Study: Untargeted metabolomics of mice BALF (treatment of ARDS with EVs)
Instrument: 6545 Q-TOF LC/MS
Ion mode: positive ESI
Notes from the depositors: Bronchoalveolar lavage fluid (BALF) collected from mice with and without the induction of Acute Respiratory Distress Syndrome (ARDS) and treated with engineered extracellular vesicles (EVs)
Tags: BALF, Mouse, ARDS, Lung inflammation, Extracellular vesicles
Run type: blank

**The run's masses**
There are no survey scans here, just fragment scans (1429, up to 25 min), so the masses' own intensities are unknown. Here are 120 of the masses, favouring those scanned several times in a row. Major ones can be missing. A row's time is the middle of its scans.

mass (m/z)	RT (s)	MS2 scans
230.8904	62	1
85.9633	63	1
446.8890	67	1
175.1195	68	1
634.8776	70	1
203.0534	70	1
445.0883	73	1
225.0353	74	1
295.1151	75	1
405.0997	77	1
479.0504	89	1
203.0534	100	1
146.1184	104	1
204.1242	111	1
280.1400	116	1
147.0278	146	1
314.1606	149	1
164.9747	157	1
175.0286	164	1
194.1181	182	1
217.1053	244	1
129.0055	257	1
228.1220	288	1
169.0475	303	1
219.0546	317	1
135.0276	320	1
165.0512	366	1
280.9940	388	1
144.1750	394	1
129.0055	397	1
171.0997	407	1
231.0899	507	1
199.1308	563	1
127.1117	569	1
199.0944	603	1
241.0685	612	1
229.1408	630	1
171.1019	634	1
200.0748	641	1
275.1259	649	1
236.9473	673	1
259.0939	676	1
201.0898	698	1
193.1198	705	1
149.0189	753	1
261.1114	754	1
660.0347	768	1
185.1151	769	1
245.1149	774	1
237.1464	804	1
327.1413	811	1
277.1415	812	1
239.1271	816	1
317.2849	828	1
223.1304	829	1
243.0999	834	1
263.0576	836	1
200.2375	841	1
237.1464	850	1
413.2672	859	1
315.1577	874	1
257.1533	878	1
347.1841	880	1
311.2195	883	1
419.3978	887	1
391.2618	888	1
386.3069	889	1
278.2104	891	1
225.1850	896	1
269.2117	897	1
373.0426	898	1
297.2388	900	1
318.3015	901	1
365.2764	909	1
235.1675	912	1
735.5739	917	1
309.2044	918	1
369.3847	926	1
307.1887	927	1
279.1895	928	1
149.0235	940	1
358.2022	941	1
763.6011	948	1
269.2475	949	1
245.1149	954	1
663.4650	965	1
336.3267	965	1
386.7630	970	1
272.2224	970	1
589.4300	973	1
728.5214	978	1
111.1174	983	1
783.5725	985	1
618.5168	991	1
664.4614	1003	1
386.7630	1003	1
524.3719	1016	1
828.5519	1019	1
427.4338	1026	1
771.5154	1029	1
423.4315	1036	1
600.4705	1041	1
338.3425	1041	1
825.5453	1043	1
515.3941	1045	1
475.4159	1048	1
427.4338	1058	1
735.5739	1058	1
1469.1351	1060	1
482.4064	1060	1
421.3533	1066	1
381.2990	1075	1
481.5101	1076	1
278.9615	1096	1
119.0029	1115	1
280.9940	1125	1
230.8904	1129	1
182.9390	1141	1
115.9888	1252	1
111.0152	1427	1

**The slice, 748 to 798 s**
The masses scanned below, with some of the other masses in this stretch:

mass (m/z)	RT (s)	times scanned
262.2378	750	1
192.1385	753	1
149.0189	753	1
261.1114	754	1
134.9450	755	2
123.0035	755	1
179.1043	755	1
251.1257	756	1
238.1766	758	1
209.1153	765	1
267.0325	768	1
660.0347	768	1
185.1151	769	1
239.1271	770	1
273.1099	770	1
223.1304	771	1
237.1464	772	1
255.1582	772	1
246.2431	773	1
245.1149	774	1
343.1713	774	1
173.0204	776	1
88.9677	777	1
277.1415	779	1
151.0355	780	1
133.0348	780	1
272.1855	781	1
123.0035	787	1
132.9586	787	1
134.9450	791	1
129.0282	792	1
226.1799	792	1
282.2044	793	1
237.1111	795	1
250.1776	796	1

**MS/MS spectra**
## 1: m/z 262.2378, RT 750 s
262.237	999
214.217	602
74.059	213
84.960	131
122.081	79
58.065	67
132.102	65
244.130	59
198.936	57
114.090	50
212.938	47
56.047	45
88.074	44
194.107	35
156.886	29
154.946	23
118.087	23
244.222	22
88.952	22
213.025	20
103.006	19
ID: Ranked ion formulas (unconfirmed): C14H32NO3+ 0.31.

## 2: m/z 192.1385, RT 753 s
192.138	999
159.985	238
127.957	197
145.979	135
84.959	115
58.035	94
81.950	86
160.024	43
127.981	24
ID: Ion formula probably C12H18NO+.

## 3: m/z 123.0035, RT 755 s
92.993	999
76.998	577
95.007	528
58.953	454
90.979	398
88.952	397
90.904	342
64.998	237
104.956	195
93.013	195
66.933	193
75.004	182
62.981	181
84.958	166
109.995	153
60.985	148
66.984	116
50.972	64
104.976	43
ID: Losses from the precursor: CO to 95.007, CH2O to 92.993, CH2O2 to 76.998, C2H4O2 to 62.981.

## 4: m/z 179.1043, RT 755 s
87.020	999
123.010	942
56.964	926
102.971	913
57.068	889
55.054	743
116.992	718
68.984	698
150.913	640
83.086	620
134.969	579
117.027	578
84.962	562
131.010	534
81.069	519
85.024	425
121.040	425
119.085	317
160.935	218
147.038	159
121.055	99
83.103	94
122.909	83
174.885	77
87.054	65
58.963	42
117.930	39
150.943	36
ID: Unassigned.

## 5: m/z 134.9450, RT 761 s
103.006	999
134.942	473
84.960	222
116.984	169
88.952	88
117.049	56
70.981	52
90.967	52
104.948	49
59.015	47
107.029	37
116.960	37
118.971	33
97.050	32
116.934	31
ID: Likely inorganic or metal-containing ion. Confidence 0.80.

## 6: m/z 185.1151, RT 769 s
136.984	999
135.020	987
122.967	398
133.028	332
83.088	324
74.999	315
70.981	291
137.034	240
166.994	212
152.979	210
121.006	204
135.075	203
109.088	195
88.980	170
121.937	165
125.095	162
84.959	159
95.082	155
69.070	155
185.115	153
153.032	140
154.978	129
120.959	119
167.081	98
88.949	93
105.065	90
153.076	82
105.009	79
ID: No annotation.

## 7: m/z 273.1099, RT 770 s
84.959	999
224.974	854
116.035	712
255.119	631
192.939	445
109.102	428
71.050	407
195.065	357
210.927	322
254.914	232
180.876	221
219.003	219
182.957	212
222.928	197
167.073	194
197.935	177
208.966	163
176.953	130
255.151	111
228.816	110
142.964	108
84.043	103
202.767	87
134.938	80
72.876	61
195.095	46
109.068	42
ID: Unknown.

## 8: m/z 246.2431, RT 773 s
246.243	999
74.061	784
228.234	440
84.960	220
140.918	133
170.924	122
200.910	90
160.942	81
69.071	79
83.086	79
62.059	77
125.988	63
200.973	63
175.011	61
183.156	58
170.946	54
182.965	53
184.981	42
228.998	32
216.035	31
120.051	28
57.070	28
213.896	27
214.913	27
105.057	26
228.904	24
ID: C14H32NO2+; most likely C14H31NO2 as [M+H]+. No structure assigned. Confidence 0.83.
Peak assignments: 62.059 C2H8NO+ (loss of C12H24O); 69.071 C5H9+; 74.061 C3H8NO+ (loss of C11H24O); 83.086 C6H11+; 228.234 C14H30NO+ (loss of H2O); 246.243 C14H32NO2+ (precursor)

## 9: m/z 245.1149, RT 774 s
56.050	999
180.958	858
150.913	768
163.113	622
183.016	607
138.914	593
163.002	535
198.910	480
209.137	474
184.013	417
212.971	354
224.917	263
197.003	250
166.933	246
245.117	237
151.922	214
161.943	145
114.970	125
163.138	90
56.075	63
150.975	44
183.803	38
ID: Losses from the precursor: HCl to 209.137.

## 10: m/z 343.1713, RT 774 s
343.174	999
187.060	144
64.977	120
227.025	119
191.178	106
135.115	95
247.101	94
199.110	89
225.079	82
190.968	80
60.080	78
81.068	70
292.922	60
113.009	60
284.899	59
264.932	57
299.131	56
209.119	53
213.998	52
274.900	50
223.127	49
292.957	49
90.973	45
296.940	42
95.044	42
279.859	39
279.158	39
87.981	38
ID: Not annotated.

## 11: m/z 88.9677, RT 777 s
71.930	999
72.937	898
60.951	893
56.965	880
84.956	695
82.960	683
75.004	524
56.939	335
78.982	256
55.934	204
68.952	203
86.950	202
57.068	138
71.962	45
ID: Likely inorganic or metal-containing ion. A better scan would help confirm this. Confidence 0.72.

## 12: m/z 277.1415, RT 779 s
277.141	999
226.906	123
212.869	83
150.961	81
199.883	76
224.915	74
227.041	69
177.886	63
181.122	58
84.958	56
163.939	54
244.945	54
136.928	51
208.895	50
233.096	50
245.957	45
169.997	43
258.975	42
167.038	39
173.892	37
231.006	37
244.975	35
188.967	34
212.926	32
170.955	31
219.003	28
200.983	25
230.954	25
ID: Ion formula C14H22NaO4+; adduct and structure open. This ion alone may not settle the call.

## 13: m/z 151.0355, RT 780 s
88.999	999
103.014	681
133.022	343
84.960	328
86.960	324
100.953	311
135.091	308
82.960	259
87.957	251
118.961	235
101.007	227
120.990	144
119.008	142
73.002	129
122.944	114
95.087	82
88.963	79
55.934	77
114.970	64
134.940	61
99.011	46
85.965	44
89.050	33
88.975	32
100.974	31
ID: Ion formula probably C3H7N2O5+. Much of the strong signal is not assigned to this ion.

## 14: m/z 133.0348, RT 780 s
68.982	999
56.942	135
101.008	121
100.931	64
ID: Likely magnesium adduct ion: MgC3H9O4+. Confidence 0.74.

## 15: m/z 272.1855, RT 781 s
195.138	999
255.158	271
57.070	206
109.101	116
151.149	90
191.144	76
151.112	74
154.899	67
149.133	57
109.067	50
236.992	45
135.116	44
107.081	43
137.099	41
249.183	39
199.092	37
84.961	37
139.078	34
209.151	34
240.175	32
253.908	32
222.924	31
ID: C14H26NO4+; most likely C14H22O4 as [M+NH4]+. No structure assigned. Confidence 0.93.
Candidates for C14H22O4 [M+NH4]+, with the chance of each: 0.16 CCC1(C(C)C)OC(=O)C(=C(C)OC(C)=O)C1C; 0.06 CC(C)(C)CC(C)(C)C1=CC(=O)OC1CC(=O)O; 0.05 CCC1(CC)OC(=O)C(=C(C)OC(C)=O)C1(C)C; 0.73 something else
Peak assignments: 57.070 C4H9+; 109.101 C8H13+ (loss of C6H13NO4); 135.116 C10H15+ (loss of C4H11NO4); 149.133 C11H17+ (loss of C3H9NO4); 151.112 C10H15O+ (loss of C4H11NO3); 151.149 C11H19+ (loss of C3H7NO4); 191.144 C13H19O+; 195.138 C12H19O2+ (loss of C2H7NO2); 255.158 C14H23O4+ (loss of NH3)

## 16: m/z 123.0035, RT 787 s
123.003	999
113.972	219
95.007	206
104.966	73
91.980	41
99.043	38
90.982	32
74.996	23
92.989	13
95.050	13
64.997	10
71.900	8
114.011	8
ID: Losses from the precursor: CO to 95.007.

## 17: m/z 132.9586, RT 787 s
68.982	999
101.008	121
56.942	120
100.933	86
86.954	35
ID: Likely inorganic or metal-containing ion. Confidence 0.80.

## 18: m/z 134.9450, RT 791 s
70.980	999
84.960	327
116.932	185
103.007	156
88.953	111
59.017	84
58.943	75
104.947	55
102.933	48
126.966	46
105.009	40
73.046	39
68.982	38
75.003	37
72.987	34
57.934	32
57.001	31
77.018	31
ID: Likely inorganic or metal-containing ion. Confidence 0.80.

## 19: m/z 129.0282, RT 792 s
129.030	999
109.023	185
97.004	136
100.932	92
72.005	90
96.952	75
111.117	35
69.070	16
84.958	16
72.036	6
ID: Unknown.

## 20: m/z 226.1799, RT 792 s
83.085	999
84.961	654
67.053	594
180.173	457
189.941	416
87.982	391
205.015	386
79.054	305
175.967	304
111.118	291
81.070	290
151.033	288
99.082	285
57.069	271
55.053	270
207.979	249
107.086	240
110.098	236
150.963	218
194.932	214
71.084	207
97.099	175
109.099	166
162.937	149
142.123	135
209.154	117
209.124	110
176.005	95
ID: Ion formula probably C13H24NO2+.

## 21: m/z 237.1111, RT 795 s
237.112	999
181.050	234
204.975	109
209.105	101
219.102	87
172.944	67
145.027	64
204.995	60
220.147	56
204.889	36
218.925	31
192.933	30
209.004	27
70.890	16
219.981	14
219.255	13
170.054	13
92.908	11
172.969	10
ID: Ion formula probably C13H17O4+. A better scan would help confirm this.

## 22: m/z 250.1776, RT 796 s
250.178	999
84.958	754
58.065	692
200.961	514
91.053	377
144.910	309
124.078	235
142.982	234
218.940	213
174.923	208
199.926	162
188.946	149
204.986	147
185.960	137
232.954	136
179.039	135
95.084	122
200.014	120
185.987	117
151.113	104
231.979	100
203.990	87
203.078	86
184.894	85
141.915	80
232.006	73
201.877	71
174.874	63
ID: Ion formula C13H25NNaO2+; adduct and structure open. This ion alone may not settle the call. Much of the strong signal is not assigned to this ion.

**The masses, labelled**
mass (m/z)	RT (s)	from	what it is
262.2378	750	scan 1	unassigned
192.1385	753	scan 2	tentatively C12H18NO+
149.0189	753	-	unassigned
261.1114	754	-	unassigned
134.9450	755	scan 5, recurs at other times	probably an inorganic or metal-containing ion (perhaps background, or a peak's tail)
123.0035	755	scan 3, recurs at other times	unassigned (perhaps background, or a peak's tail)
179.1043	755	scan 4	unassigned
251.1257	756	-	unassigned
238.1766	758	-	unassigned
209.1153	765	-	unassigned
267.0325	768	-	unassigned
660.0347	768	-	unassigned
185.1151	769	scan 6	unassigned
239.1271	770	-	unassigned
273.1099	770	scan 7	unassigned
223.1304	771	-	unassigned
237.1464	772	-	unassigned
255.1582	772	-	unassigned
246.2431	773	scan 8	probably C14H31NO2 [M+H]+
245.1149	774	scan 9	unassigned
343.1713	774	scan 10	unassigned
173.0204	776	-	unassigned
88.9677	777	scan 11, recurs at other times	probably an inorganic or metal-containing ion (perhaps background, or a peak's tail)
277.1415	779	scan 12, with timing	probably [M+Na]+ of the molecule that gives 272.1855 (C14H22O4)
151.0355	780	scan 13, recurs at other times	tentatively C3H7N2O5+ (the spectrum may be mixed) (perhaps background, or a peak's tail)
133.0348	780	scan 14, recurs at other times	probably a magnesium adduct ion (perhaps background, or a peak's tail)
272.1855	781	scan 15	probably C14H22O4 [M+NH4]+
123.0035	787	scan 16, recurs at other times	unassigned (perhaps background, or a peak's tail)
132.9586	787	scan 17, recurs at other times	probably an inorganic or metal-containing ion (perhaps background, or a peak's tail)
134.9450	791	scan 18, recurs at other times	probably an inorganic or metal-containing ion (perhaps background, or a peak's tail)
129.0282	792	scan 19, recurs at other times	unassigned (perhaps background, or a peak's tail)
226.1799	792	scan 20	tentatively C13H24NO2+
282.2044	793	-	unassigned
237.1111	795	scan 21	tentatively C13H17O4+
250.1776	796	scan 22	probably C13H25NNaO2+ (the spectrum may be mixed)

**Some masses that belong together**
- At 781 s, 2 masses probably come from one molecule, C14H22O4: 272.1855 [M+NH4]+ and 277.1415 [M+Na]+.